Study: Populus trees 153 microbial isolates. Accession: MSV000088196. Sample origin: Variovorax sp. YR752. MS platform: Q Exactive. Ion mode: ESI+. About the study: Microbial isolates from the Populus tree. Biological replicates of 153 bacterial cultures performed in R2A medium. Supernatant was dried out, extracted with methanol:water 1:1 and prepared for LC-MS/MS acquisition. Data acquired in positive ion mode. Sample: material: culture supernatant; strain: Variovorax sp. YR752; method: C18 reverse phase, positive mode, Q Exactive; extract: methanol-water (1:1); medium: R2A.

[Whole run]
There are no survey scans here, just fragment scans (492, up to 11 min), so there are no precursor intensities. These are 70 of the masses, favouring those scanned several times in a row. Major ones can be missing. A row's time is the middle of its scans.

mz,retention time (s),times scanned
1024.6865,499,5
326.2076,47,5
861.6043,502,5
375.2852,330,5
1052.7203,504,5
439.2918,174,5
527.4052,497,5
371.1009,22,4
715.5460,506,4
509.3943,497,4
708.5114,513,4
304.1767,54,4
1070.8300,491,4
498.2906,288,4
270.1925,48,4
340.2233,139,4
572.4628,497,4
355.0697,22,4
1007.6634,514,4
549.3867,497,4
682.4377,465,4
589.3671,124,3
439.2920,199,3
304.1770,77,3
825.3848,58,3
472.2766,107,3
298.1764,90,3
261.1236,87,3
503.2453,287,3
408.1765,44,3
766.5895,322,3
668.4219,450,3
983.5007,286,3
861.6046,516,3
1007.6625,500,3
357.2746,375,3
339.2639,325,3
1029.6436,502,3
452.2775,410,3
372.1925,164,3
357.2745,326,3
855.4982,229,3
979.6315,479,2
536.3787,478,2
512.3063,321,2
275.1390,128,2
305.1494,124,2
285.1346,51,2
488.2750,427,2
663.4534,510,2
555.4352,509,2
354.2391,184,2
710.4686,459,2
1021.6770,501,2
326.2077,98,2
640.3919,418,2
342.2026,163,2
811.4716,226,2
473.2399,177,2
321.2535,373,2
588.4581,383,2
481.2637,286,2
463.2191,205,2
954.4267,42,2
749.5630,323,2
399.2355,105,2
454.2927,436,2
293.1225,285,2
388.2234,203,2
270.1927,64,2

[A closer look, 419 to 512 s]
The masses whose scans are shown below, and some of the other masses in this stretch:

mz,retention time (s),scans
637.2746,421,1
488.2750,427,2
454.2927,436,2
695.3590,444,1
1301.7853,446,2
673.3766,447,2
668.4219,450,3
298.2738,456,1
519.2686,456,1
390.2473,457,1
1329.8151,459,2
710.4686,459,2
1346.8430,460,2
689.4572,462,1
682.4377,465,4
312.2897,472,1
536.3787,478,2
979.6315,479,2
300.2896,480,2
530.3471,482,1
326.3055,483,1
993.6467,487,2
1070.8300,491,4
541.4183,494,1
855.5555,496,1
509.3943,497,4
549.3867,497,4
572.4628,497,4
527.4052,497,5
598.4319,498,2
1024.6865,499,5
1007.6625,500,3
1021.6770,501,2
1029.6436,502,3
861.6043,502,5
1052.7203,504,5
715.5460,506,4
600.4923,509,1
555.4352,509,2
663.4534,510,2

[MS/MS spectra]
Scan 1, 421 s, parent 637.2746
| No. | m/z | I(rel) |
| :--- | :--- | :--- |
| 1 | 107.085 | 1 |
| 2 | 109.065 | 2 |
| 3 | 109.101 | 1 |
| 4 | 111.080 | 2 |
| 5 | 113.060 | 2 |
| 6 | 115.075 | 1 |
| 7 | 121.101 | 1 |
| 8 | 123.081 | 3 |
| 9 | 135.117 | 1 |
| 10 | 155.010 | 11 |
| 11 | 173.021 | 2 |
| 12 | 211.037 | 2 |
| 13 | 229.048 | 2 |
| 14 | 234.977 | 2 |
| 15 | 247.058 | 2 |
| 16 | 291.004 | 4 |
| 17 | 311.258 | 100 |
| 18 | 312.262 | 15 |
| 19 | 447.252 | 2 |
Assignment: Ion formula probably C27H51KO12P+. This ion alone may not settle the call. (p = 0.73).
Annotated peaks:
  291.004 C8H13KO7P+
  311.258 C19H35O3+

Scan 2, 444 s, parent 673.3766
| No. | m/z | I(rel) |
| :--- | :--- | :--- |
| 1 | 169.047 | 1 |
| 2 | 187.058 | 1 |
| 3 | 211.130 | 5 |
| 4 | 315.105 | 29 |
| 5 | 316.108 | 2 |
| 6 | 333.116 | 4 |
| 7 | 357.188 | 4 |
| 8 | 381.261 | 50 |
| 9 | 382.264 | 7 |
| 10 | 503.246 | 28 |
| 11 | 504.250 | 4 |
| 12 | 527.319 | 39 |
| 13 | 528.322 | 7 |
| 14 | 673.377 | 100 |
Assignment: Tentatively Rha-Rha-C10-C10, CCCCCCCC(CC(=O)O)OC(=O)CC(CCCCCCC)OC1OC(C)C(O)C(O)C1OC1OC(C)C(O)C(O)C1O or a related isomer (C32H58O13, [M+Na]+). (p = 0.67). Class: Fatty Acyls.
Annotated peaks:
  211.130 C10H20NaO3+
  315.105 C12H20NaO8+
  333.116 C12H22NaO9+
  357.188 C16H30NaO7+
  381.261 C20H38NaO5+
  503.246 C22H40NaO11+
  527.319 C26H48NaO9+
  673.377 precursor

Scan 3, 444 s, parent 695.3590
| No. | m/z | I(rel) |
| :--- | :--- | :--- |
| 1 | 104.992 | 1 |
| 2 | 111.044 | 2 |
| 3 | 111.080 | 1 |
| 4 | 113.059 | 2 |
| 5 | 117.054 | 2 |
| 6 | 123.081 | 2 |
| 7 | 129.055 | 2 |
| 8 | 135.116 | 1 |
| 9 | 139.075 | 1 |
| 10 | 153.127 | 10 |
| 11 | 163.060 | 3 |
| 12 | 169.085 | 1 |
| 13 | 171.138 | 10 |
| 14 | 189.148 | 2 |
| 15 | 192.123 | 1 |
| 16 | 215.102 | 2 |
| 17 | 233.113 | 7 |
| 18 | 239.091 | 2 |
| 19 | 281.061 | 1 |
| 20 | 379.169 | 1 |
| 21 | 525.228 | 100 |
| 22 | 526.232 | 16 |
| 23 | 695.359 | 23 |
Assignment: Appears at about the same time as scan 2, and together they fit one molecule, C32H58O13, as [M+Na]+ there and [M+2Na-H]+ here. Without that clue: Low-mass fragments fit 171.138 C10H19O2+, 153.127 C10H17O+. Formula: undetermined. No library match.

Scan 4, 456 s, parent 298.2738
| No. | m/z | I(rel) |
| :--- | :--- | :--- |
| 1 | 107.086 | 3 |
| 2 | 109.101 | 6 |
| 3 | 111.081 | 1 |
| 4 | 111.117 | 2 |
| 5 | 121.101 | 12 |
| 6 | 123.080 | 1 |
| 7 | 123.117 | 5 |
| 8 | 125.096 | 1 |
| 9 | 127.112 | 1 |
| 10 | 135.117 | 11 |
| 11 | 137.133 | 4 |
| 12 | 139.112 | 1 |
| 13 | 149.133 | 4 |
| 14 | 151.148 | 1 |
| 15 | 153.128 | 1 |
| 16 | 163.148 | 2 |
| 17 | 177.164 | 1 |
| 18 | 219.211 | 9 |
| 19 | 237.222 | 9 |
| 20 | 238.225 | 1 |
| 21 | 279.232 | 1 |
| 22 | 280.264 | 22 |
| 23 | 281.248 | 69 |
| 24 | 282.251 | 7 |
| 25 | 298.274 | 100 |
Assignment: Tentatively the lipid NAE 16:1 (C18H35NO2, [M+H]+). (p = 0.86).
Annotated peaks:
  107.086 C8H11+
  109.101 C8H13+
  121.101 C9H13+
  123.117 C9H15+
  135.117 C10H15+
  137.133 C10H17+
  149.133 C11H17+
  219.211 C16H27+
  237.222 C16H29O+ (C2H7NO lost)
  280.264 C18H34NO+ (H2O lost)
  281.248 C18H33O2+ (NH3 lost)
  298.274 precursor

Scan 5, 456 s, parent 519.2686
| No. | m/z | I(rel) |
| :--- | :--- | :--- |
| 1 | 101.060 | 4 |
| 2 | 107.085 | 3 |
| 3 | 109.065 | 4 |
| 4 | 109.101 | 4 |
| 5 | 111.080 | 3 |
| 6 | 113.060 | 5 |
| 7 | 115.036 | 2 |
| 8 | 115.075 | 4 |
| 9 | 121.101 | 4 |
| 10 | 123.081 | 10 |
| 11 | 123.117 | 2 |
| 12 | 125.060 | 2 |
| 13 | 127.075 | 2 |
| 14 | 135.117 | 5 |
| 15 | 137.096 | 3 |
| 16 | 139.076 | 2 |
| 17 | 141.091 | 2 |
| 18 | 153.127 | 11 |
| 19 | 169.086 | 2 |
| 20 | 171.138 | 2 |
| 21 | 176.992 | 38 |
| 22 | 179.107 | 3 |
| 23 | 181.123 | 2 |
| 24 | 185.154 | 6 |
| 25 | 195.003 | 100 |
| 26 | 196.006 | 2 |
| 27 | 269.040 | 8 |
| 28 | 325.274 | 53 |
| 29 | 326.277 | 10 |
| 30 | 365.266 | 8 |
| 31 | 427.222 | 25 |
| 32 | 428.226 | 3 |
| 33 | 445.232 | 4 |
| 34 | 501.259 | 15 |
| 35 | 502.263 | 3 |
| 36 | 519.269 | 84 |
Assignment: C23H45NaO9P+; most likely C23H45O9P as [M+Na]+. No structure assigned. (p = 0.95). Class: Glycerophospholipids.
Annotated peaks:
  109.101 C8H13+
  113.060 C6H9O2+
  123.081 C8H11O+
  135.117 C10H15+
  153.127 C10H17O+
  176.992 C3H7NaO5P+
  185.154 C11H21O2+
  195.003 C3H9NaO6P+
  325.274 C20H37O3+
  365.266 C20H38NaO4+
  427.222 C20H37NaO6P+ (C3H8O3 lost)
  501.259 C23H43NaO8P+ (H2O lost)
  519.269 precursor

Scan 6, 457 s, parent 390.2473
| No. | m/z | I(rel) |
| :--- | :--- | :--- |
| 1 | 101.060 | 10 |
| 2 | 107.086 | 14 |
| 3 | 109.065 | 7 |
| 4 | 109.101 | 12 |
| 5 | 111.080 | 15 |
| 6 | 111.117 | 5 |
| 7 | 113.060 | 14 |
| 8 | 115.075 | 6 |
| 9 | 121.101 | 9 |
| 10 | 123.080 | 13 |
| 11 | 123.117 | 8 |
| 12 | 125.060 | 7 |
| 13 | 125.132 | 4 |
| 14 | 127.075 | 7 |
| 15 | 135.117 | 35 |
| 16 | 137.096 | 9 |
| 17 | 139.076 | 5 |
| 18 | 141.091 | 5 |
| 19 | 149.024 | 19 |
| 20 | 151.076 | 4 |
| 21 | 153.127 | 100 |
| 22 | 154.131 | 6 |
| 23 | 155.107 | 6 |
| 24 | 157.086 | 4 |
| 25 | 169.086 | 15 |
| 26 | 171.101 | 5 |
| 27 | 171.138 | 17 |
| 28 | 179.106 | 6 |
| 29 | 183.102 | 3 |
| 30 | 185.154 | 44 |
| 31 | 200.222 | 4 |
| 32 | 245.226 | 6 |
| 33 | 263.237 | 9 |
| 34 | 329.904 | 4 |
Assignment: Ion formula probably C19H36NO7+. This scan alone may not settle the call. (p = 0.55).
Annotated peaks:
  101.060 C5H9O2+
  107.086 C8H11+
  109.065 C7H9O+
  109.101 C8H13+
  111.080 C7H11O+
  111.117 C8H15+
  113.060 C6H9O2+
  115.075 C6H11O2+
  121.101 C9H13+
  123.080 C8H11O+
  123.117 C9H15+
  125.060 C7H9O2+
  125.132 C9H17+
  127.075 C7H11O2+
  135.117 C10H15+
  137.096 C9H13O+
  139.076 C8H11O2+
  141.091 C8H13O2+
  149.024 C8H5O3+
  153.127 C10H17O+
  155.107 C9H15O2+
  157.086 C8H13O3+
  169.086 C9H13O3+
  171.101 C9H15O3+
  171.138 C10H19O2+
  179.106 C11H15O2+
  185.154 C11H21O2+
  245.226 C18H29+
  263.237 C18H31O+

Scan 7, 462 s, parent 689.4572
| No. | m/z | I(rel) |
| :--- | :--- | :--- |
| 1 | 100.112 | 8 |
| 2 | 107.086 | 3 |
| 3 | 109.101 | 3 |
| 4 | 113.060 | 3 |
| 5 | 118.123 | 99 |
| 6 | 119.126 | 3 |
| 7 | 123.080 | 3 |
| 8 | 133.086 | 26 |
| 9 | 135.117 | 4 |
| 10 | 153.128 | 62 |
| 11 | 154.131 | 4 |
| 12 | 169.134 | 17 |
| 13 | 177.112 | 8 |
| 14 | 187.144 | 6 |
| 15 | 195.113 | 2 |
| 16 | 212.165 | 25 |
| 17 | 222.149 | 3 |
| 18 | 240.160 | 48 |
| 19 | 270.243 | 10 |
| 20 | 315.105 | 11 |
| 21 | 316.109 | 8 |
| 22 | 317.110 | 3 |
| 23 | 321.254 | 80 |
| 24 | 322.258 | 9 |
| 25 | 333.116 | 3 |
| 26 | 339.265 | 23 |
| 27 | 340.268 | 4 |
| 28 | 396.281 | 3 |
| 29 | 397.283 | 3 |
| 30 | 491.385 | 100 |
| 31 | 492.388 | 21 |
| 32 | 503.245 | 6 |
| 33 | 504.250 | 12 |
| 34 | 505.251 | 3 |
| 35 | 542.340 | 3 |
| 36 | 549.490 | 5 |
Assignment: Low-mass fragments fit 169.134 C9H17N2O+, 153.128 C10H17O+, 133.086 C6H13O3+, 118.123 C6H16NO+, 100.112 C6H14N+. Possible markers: 133.086 (polyethylene glycol unit). Formula: undetermined. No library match.

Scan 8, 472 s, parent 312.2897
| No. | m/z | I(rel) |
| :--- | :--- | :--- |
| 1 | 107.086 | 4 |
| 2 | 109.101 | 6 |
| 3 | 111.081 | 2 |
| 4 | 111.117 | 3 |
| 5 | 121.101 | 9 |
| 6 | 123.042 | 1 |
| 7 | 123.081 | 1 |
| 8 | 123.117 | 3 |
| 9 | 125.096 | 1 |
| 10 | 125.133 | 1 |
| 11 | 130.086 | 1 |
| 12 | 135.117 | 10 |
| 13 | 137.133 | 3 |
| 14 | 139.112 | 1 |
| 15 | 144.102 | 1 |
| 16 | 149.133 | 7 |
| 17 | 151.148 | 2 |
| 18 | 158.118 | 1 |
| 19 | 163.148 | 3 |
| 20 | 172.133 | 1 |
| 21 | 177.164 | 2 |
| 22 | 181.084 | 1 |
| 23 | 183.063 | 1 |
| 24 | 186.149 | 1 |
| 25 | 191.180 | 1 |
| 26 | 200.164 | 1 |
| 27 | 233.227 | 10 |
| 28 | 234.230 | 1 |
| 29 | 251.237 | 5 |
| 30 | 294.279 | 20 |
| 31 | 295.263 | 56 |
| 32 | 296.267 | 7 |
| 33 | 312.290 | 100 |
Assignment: Probably NAE 17:1, C19H37NO2, as [M+H]+. (p = 0.84).
Annotated peaks:
  107.086 C8H11+
  109.101 C8H13+
  111.117 C8H15+
  121.101 C9H13+
  123.117 C9H15+
  135.117 C10H15+
  137.133 C10H17+
  149.133 C11H17+
  151.148 C11H19+
  163.148 C12H19+
  233.227 C17H29+
  251.237 C17H31O+ (C2H7NO lost)
  294.279 C19H36NO+ (H2O lost)
  295.263 C19H35O2+ (NH3 lost)
  312.290 precursor

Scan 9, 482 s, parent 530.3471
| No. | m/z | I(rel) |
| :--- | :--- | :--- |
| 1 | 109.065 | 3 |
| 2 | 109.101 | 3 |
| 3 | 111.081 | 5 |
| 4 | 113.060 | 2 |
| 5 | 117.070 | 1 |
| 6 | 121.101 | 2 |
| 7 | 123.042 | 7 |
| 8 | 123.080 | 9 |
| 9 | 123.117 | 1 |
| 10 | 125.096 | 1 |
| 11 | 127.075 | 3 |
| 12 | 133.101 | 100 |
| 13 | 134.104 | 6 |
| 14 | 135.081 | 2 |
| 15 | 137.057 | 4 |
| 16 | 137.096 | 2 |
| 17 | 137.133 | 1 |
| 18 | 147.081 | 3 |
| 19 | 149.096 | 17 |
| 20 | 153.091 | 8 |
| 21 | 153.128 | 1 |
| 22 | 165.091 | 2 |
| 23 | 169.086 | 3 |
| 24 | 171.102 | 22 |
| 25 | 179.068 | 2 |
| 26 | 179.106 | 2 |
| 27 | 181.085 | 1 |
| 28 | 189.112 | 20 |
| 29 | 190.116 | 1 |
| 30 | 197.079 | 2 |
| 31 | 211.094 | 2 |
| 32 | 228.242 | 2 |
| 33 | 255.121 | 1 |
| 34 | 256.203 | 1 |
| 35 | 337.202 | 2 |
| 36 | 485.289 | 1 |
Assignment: C31H48NO6+; most likely C31H44O6 as [M+NH4]+. No structure assigned. (p = 0.83).
Annotated peaks:
  111.081 C7H11O+
  123.080 C8H11O+
  133.101 C10H13+
  149.096 C10H13O+
  153.091 C9H13O2+
  171.102 C9H15O3+
  189.112 C9H17O4+

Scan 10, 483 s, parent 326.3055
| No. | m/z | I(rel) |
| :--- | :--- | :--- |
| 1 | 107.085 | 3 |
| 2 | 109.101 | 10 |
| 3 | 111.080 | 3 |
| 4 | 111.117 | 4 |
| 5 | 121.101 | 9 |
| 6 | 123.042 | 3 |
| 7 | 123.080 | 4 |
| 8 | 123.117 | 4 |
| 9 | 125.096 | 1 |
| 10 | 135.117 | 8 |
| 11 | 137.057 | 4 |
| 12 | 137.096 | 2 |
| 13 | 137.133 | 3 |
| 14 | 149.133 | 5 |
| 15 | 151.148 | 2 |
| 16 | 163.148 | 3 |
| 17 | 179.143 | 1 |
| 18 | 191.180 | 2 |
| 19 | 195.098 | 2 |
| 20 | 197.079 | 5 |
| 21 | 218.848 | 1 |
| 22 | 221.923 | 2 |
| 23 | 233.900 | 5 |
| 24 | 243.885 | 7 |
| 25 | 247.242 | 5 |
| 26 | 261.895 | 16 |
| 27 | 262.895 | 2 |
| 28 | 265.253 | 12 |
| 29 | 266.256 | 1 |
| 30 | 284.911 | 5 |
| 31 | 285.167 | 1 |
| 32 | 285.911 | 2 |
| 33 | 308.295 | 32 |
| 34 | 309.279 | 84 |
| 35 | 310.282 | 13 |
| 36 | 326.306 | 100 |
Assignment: Tentatively the lipid NAE 18:1 (C20H39NO2, [M+H]+). (p = 0.58).
Annotated peaks:
  109.101 C8H13+
  111.117 C8H15+
  121.101 C9H13+
  123.080 C8H11O+
  123.117 C9H15+
  135.117 C10H15+
  137.133 C10H17+
  149.133 C11H17+
  247.242 C18H31+
  265.253 C18H33O+ (C2H7NO lost)
  308.295 C20H38NO+ (H2O lost)
  309.279 C20H37O2+ (NH3 lost)
  326.306 precursor

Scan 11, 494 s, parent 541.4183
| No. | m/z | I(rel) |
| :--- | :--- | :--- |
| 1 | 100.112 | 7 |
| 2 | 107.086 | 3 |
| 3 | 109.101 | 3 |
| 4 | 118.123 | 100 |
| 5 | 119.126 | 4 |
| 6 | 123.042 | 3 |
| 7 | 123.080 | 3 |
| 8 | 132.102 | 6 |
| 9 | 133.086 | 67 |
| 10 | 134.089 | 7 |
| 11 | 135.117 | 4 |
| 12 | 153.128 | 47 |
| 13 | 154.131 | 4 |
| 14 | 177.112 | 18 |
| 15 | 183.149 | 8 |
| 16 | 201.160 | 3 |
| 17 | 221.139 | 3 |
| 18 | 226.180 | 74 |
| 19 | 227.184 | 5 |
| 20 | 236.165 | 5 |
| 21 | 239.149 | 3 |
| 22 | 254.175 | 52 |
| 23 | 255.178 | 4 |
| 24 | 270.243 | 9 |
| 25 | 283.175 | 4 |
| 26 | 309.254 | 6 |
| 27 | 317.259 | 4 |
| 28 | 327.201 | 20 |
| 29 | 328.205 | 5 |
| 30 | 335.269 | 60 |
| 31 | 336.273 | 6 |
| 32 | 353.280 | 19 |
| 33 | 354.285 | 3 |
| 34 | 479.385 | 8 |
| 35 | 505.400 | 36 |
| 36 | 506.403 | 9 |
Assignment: Low-mass fragments fit 153.128 C10H17O+, 133.086 C6H13O3+, 132.102 C6H14NO2+, 118.123 C6H16NO+, 100.112 C6H14N+. Possible markers: 133.086 (polyethylene glycol unit). Formula: undetermined. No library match.

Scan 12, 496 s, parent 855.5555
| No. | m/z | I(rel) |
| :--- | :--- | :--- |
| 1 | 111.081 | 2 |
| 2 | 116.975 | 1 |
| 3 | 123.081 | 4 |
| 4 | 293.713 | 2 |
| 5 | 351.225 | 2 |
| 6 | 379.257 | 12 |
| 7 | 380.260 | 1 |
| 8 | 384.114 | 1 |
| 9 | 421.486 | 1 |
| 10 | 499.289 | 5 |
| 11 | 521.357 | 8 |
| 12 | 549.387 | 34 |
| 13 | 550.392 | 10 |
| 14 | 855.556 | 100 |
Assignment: C43H80N2NaO13+; most likely C43H80N2O13 as [M+Na]+. No structure assigned. This ion alone may not settle the call. (p = 0.81).
Annotated peaks:
  111.081 C7H11O+
  123.081 C8H11O+
  351.225 C17H32N2NaO4+
  379.257 C19H36N2NaO4+
  384.114 C13H22NO12+
  521.357 C27H50N2NaO6+
  549.387 C29H54N2NaO6+
  855.556 precursor

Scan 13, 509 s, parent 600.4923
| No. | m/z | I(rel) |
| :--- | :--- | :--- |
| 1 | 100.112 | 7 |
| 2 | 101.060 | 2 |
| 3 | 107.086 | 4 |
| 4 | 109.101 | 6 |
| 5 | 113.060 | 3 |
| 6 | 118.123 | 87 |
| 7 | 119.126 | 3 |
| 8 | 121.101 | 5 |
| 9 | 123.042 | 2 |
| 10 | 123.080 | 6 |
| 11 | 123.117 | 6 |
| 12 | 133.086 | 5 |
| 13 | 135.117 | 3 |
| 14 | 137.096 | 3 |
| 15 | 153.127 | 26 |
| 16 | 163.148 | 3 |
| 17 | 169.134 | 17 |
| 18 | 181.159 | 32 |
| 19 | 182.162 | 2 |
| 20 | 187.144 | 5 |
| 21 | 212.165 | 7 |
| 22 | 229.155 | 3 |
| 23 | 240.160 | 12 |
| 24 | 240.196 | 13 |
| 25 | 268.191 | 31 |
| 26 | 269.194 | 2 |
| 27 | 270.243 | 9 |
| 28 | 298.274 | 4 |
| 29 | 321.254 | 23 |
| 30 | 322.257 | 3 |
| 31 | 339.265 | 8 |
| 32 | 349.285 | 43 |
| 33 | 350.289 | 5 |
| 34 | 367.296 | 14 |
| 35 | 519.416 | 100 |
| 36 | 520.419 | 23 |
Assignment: Low-mass fragments fit 169.134 C9H17N2O+, 153.127 C10H17O+, 133.086 C6H13O3+, 123.117 C9H15+, 123.080 C8H11O+, 118.123 C6H16NO+, 109.101 C8H13+, 100.112 C6H14N+. Formula: undetermined. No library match.

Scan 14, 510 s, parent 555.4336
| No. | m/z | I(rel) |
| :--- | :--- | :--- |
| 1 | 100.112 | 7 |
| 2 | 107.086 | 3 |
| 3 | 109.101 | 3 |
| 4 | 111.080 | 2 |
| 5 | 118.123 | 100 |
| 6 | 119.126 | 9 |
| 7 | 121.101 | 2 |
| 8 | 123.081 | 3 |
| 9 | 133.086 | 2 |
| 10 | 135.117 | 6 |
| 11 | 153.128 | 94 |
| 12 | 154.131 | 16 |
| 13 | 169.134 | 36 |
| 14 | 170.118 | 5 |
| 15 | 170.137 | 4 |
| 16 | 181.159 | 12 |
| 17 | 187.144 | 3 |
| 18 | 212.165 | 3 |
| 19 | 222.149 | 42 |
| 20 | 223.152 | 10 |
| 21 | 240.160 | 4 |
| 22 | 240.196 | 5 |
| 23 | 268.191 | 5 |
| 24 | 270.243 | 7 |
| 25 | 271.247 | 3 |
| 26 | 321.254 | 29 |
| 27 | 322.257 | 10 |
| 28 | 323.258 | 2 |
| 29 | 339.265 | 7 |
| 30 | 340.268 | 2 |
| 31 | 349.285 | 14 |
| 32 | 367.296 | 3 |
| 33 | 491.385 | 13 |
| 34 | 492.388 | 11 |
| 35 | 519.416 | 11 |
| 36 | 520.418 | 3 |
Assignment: Low-mass fragments fit 169.134 C9H17N2O+, 153.128 C10H17O+, 135.117 C10H15+, 118.123 C6H16NO+, 100.112 C6H14N+. Formula: undetermined. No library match.

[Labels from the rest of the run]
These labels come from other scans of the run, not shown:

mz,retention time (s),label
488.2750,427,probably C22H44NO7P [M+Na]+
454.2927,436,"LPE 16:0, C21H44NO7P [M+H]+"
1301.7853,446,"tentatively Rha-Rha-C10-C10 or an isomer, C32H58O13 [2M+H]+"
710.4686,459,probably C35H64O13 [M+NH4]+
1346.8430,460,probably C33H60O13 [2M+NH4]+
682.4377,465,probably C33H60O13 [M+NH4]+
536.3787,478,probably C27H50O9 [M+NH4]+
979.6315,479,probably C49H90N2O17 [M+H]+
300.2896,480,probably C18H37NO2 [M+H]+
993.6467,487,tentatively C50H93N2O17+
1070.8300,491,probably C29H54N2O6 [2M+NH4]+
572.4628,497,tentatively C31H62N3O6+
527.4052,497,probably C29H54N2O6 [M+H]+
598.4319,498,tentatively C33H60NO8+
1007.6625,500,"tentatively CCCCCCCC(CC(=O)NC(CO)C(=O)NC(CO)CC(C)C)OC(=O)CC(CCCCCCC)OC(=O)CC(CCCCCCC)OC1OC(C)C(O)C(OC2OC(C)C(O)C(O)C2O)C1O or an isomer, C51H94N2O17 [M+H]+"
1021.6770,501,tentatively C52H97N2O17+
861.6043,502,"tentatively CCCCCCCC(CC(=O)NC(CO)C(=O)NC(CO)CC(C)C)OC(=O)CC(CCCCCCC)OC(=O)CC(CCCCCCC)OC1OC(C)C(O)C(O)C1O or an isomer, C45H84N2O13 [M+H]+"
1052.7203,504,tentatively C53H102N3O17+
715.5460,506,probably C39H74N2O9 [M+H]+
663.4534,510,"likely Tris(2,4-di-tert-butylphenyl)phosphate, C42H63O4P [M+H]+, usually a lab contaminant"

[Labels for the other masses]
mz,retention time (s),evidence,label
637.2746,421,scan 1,tentatively C27H51KO12P+
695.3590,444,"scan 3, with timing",probably [M+2Na-H]+ of the molecule that gives 673.3766 (tentatively Rha-Rha-C10-C10 or an isomer)
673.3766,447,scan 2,"tentatively Rha-Rha-C10-C10 or an isomer, C32H58O13 [M+Na]+"
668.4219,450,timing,probably [M+NH4]+ of the molecule that gives 673.3766 (tentatively Rha-Rha-C10-C10 or an isomer)
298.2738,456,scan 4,"tentatively NAE 16:1, C18H35NO2 [M+H]+"
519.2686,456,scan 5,probably C23H45O9P [M+Na]+
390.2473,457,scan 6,tentatively C19H36NO7+
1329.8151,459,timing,probably [2M+H]+ of the molecule that gives 1346.8430 (C33H60O13)
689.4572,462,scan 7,unassigned
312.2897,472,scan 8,"likely NAE 17:1, C19H37NO2 [M+H]+"
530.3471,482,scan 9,probably C31H44O6 [M+NH4]+
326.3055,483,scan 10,"tentatively NAE 18:1, C20H39NO2 [M+H]+"
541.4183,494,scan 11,unassigned
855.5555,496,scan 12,probably C43H80N2O13 [M+Na]+
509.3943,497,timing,probably [M+H-H2O]+ of the molecule that gives 527.4052 (C29H54N2O6)
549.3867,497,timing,probably [M+Na]+ of the molecule that gives 527.4052 (C29H54N2O6)
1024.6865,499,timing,probably [M+NH4]+ of the molecule that gives 1007.6625 (C51H94N2O17)
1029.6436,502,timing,probably [M+Na]+ of the molecule that gives 1007.6625 (C51H94N2O17)
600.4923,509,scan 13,unassigned
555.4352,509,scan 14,unassigned

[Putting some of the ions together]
- At 447 s, 3 masses probably come from one molecule, tentatively Rha-Rha-C10-C10 or an isomer (C32H58O13): 673.3766 [M+Na]+, 668.4219 [M+NH4]+ and 695.3590 [M+2Na-H]+.
- At 460 s, 2 masses probably come from one molecule, C33H60O13: 1346.8430 [2M+NH4]+ and 1329.8151 [2M+H]+.
- At 497 s, 3 masses probably come from one molecule, C29H54N2O6: 527.4052 [M+H]+, 549.3867 [M+Na]+ and 509.3943 [M+H-H2O]+.
- At 500 s, 3 masses probably come from one molecule, tentatively CCCCCCCC(CC(=O)NC(CO)C(=O)NC(CO)CC(C)C)OC(=O)CC(CCCCCCC)OC(=O)CC(CCCCCCC)OC1OC(C)C(O)C(OC2OC(C)C(O)C(O)C2O)C1O or an isomer (C51H94N2O17): 1007.6625 [M+H]+, 1029.6436 [M+Na]+ and 1024.6865 [M+NH4]+.